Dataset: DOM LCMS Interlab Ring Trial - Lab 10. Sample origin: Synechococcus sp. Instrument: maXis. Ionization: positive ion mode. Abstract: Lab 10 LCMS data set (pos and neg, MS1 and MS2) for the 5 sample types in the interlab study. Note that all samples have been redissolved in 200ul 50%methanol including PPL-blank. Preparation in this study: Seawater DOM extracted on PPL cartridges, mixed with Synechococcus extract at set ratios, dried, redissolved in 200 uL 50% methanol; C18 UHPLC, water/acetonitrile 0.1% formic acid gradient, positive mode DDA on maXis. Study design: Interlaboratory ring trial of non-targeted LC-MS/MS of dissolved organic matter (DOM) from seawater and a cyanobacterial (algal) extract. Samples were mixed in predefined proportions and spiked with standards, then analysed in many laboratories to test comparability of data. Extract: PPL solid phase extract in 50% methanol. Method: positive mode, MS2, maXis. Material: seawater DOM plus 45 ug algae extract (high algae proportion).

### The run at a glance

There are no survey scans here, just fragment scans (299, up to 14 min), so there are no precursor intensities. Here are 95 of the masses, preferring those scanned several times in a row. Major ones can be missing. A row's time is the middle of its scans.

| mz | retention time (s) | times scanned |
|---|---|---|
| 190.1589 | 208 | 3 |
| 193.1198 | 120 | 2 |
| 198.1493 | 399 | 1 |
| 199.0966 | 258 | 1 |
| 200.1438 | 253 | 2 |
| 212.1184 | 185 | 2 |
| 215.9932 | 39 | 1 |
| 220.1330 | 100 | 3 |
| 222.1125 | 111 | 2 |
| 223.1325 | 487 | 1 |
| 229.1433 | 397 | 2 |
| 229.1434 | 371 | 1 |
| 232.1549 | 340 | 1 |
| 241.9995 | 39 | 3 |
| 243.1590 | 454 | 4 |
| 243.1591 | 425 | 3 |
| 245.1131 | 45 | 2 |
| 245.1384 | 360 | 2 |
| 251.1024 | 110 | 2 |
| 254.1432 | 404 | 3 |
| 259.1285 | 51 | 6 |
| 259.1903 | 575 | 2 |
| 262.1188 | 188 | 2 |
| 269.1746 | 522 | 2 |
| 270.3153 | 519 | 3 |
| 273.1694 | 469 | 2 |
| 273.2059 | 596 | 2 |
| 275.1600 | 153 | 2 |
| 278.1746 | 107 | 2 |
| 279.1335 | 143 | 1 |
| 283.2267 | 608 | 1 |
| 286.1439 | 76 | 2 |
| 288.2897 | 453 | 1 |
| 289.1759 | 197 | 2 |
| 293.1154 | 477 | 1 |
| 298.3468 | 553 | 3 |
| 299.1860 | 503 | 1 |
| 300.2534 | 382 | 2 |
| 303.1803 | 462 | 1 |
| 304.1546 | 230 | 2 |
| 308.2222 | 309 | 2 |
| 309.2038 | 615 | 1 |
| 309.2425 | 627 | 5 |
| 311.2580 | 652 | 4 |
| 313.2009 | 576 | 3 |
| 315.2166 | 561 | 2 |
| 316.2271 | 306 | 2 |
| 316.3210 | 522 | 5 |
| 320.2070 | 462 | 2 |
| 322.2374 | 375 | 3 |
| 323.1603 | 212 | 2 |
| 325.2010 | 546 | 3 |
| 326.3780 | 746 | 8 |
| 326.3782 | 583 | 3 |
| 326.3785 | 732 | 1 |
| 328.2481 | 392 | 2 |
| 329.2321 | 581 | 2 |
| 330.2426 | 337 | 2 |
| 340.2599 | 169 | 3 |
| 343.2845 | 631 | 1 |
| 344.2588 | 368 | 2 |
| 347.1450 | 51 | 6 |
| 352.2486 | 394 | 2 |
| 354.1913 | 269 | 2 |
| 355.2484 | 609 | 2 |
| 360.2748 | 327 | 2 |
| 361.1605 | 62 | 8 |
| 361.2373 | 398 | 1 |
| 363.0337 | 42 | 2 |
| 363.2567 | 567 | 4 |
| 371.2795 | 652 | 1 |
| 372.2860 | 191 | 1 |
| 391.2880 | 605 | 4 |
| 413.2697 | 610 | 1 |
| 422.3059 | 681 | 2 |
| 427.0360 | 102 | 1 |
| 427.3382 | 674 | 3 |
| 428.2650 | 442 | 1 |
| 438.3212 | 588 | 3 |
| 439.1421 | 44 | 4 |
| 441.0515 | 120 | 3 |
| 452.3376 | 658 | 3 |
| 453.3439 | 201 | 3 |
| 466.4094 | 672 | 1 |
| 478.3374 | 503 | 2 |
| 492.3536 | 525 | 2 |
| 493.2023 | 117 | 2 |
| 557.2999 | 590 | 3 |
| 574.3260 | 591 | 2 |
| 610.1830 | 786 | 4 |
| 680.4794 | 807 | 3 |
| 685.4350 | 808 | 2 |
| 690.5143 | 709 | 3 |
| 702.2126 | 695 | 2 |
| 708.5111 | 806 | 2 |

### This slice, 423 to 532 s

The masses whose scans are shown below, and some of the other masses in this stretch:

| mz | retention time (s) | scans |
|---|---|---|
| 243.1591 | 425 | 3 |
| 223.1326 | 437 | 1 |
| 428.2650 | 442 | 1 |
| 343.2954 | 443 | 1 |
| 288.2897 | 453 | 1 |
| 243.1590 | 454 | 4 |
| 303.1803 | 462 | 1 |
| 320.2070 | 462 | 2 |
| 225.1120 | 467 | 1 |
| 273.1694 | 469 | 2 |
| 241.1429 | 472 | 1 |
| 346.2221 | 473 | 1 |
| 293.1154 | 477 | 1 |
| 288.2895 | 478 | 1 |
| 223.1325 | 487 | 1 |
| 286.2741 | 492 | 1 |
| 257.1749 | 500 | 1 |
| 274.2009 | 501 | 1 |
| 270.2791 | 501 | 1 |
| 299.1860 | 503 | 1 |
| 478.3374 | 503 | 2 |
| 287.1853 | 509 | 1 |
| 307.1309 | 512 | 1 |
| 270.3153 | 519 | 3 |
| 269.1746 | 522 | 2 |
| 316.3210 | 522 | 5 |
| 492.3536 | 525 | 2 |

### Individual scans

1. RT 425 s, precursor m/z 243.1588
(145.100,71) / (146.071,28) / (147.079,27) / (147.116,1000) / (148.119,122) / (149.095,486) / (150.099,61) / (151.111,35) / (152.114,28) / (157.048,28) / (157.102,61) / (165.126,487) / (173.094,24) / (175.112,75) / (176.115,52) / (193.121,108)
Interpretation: C13H23O4+; most likely C13H22O4 as [M+H]+. No structure assigned.
Assigned peaks:
  145.100: C11H13+
  147.116: C11H15+
  149.095: C10H13O+
  165.126: C11H17O+ loss of C2H6O3
  193.121: C12H17O2+

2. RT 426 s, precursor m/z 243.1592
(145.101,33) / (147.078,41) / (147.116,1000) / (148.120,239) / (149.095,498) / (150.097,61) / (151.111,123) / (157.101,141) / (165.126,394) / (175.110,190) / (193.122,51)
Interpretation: C13H23O4+; most likely C13H22O4 as [M+H]+. No structure assigned.
Assigned peaks:
  147.116: C11H15+
  149.095: C10H13O+
  151.111: C10H15O+ loss of C3H8O3
  157.101: C12H13+
  165.126: C11H17O+ loss of C2H6O3
  193.122: C12H17O2+

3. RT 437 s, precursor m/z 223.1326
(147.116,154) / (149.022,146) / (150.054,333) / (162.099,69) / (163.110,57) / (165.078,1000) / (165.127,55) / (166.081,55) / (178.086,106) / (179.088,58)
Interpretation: Tentative composition C13H19O3+. The call may need more than this one scan. Some main peaks are unassigned, so the spectrum may be mixed.

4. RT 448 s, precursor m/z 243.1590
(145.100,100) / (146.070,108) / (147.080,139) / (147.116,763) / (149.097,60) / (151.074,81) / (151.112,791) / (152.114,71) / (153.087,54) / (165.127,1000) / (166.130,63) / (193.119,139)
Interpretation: C13H23O4+; most likely C13H22O4 as [M+H]+. No structure assigned.
Assigned peaks:
  145.100: C11H13+
  147.080: C10H11O+
  147.116: C11H15+
  149.097: C10H13O+
  151.112: C10H15O+ loss of C3H8O3
  165.127: C11H17O+ loss of C2H6O3

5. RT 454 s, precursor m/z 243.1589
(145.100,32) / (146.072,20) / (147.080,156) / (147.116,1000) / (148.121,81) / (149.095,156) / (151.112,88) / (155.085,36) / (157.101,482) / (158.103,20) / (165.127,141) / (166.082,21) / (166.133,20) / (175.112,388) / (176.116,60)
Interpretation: C13H23O4+; most likely C13H22O4 as [M+H]+. No structure assigned.
Assigned peaks:
  147.080: C10H11O+
  147.116: C11H15+
  149.095: C10H13O+
  151.112: C10H15O+ loss of C3H8O3
  157.101: C12H13+
  165.127: C11H17O+ loss of C2H6O3
  175.112: C12H15O+

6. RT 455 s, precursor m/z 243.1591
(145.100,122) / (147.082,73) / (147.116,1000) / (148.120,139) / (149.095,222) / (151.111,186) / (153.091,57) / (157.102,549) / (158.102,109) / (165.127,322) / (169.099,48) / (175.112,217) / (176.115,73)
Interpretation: C13H23O4+; most likely C13H22O4 as [M+H]+. No structure assigned.
Assigned peaks:
  145.100: C11H13+
  147.116: C11H15+
  149.095: C10H13O+
  151.111: C10H15O+ loss of C3H8O3
  153.091: C9H13O2+ loss of C4H10O2
  165.127: C11H17O+ loss of C2H6O3
  175.112: C12H15O+

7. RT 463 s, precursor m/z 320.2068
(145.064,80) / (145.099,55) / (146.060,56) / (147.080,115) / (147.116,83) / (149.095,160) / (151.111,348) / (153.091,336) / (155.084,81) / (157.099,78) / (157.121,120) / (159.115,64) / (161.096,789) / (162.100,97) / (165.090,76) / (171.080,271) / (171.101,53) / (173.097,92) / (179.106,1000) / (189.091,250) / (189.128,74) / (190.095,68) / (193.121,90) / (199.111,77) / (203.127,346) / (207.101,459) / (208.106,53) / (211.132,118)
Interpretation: Tentative composition C15H30NO6+. Another ion of the same compound would help confirm this.
Assigned peaks:
  145.064: C10H9O+
  147.080: C10H11O+
  147.116: C11H15+
  149.095: C10H13O+
  151.111: C10H15O+
  153.091: C9H13O2+
  155.084: C12H11+
  157.121: C9H17O2+
  161.096: C11H13O+
  165.090: C10H13O2+
  171.080: C12H11O+
  171.101: C9H15O3+
  189.091: C12H13O2+
  189.128: C13H17O+
  193.121: C12H17O2+
  203.127: C10H19O4+
  207.101: C12H15O3+
  211.132: C12H19O3+

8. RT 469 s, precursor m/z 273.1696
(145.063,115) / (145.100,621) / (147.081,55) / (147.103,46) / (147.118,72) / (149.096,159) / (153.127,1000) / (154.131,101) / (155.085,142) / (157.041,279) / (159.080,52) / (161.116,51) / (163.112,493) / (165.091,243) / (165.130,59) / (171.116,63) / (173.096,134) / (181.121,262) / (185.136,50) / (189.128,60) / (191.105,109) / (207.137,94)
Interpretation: C14H25O5+; most likely C14H24O5 as [M+H]+. No structure assigned.
Assigned peaks:
  145.100: C11H13+
  149.096: C10H13O+
  153.127: C10H17O+
  155.085: C12H11+
  159.080: C11H11O+
  163.112: C11H15O+
  171.116: C13H15+
  173.096: C12H13O+
  181.121: C11H17O2+ loss of C3H8O3
  207.137: C13H19O2+

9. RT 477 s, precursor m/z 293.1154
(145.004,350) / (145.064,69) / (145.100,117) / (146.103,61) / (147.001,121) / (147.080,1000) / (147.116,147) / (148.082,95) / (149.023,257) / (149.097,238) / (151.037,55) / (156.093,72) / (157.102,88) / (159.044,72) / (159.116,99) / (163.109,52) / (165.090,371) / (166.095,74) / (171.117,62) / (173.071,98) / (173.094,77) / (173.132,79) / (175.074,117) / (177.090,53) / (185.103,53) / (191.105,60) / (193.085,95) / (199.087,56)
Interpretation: By mass alone: 173.132 C13H17+, 171.117 C13H15+, 159.116 C12H15+, 147.116 C11H15+.

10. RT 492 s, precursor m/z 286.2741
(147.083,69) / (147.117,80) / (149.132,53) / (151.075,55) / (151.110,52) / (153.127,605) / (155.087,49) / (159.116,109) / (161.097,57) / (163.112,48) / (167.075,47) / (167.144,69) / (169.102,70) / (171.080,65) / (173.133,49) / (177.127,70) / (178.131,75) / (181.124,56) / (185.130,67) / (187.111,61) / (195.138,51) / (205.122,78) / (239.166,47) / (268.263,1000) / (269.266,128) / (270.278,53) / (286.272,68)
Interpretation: C17H36NO2+; most likely C17H35NO2 as [M+H]+. No structure assigned.
Assigned peaks:
  147.117: C11H15+
  149.132: C11H17+
  153.127: C10H17O+
  268.263: C17H34NO+ loss of H2O
  286.272: C17H36NO2+ (precursor)

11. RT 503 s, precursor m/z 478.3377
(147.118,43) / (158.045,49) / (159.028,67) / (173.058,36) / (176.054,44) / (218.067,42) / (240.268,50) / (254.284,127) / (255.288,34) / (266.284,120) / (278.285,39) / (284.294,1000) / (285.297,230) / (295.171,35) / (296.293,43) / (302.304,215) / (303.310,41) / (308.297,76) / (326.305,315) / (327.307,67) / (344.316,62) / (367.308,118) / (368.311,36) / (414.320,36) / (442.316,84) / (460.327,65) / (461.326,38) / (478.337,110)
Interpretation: C24H48NO8+; most likely C24H47NO8 as [M+H]+. No structure assigned.
Assigned peaks:
  158.045: C6H8NO4+
  159.028: C6H7O5+
  240.268: C16H34N+
  254.284: C17H36N+
  266.284: C18H36N+
  284.294: C18H38NO+
  296.293: C19H38NO+
  302.304: C18H40NO2+
  326.305: C20H40NO2+
  344.316: C20H42NO3+
  442.316: C24H44NO6+ loss of 2 H2O
  460.327: C24H46NO7+ loss of H2O
  478.337: C24H48NO8+ (precursor)

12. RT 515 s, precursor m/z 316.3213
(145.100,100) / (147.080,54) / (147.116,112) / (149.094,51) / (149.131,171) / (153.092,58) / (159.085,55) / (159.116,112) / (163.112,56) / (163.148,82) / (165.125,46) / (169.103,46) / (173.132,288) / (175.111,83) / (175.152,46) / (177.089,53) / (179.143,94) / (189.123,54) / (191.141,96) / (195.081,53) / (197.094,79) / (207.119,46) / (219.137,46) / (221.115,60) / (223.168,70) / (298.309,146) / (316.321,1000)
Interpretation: Tentative composition C19H42NO2+.

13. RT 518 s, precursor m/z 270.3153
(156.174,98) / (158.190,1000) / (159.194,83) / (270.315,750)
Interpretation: Likely Dimethyldioctylammonium, CCCCCCCC[N+](C)(C)CCCCCCCC (C18H40N, [M]+). Class: Organonitrogen compounds.
Chance of each structure for C18H40N [M]+:
  0.83 Dimethyldioctylammonium, CCCCCCCC[N+](C)(C)CCCCCCCC
  0.17 other
Assigned peaks:
  156.174: C10H22N+
  158.190: C10H24N+
  270.315: C18H40N+ (precursor)

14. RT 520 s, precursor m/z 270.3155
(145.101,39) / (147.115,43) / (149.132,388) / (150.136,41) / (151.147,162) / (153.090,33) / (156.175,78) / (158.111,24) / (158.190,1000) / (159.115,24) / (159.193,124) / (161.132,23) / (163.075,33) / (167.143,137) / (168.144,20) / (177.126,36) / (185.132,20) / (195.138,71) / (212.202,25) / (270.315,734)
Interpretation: Ion formula C18H40N+; adduct and structure open. Class: Organonitrogen compounds.
Assigned peaks:
  156.175: C10H22N+
  158.190: C10H24N+
  270.315: C18H40N+ (precursor)

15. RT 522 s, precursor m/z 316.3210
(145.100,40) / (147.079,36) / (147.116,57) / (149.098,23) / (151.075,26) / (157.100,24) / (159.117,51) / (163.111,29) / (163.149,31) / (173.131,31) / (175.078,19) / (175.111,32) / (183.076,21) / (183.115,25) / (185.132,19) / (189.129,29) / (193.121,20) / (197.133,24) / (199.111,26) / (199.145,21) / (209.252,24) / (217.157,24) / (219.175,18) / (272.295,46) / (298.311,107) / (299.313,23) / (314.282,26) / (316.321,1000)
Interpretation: Ion formula C19H42NO2+; adduct and structure open.

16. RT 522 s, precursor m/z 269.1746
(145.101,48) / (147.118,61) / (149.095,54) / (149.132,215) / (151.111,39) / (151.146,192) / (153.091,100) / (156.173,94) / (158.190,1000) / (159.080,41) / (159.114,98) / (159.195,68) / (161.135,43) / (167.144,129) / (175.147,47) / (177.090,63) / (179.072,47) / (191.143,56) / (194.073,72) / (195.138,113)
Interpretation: By mass alone: 149.132 C11H17+.

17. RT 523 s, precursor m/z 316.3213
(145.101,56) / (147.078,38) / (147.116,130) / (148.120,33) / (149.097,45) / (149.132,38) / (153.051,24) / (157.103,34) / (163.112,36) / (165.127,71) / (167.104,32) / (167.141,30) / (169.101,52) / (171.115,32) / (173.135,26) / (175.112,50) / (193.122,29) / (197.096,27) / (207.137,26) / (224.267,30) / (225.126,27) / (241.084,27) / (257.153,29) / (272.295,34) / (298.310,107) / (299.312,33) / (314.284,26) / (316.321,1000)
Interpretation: Tentative composition C19H42NO2+.

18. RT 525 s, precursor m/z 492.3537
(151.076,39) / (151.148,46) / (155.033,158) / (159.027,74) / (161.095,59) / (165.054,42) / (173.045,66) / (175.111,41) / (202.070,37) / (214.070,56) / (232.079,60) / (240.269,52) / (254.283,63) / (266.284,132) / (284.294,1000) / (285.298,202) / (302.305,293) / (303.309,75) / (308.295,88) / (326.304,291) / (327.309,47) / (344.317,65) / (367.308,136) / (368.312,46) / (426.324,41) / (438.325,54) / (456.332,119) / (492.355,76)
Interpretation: Precursor loses 2 H2O to 456.332.

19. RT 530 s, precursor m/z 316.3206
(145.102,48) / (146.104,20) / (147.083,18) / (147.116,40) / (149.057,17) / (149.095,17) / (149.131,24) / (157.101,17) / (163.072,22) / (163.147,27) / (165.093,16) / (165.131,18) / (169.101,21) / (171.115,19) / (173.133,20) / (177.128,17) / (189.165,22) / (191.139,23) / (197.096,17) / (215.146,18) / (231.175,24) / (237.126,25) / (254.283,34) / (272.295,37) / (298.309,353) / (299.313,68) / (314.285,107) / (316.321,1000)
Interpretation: C19H42NO2+; most likely C19H41NO2 as [M+H]+. No structure assigned.
Assigned peaks:
  163.147: C12H19+
  254.283: C17H36N+ loss of C2H6O2
  272.295: C17H38NO+ loss of C2H4O
  298.309: C19H40NO+ loss of H2O
  316.321: C19H42NO2+ (precursor)

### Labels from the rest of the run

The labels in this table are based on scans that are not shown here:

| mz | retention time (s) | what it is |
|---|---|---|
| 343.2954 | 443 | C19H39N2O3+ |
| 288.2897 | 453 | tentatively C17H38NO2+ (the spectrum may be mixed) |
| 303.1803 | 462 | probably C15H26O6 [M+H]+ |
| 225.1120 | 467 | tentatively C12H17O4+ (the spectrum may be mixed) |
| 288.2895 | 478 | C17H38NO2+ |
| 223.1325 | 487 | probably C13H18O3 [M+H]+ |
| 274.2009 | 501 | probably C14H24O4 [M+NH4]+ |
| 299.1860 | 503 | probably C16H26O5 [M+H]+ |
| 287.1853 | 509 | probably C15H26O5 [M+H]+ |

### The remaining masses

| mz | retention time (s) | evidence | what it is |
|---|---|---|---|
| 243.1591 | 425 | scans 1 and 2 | probably C13H22O4 [M+H]+ |
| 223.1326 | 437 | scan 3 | tentatively C13H19O3+ (the spectrum may be mixed) |
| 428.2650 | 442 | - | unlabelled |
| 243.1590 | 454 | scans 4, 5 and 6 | probably C13H22O4 [M+H]+ |
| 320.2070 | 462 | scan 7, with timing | probably [M+NH4]+ of the molecule that gives 303.1803 (C15H26O6) |
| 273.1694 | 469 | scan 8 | probably C14H24O5 [M+H]+ |
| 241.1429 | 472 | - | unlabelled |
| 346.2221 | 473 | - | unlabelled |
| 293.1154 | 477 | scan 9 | unlabelled |
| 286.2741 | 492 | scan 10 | probably C17H35NO2 [M+H]+ |
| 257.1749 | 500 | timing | probably [M+H]+ of the molecule that gives 274.2009 (C14H24O4) |
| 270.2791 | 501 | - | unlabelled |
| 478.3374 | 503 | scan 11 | probably C24H47NO8 [M+H]+ |
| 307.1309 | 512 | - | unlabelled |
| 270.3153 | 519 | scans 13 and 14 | likely Dimethyldioctylammonium, C18H40N [M]+, usually a lab contaminant |
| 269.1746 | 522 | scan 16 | unlabelled |
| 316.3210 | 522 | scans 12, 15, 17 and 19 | probably C19H41NO2 [M+H]+ |
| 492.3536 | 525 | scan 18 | unlabelled |

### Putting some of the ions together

- At 462 s, 2 masses probably come from one molecule, C15H26O6: 303.1803 [M+H]+ and 320.2070 [M+NH4]+.
- At 501 s, 2 masses probably come from one molecule, C14H24O4: 274.2009 [M+NH4]+ and 257.1749 [M+H]+.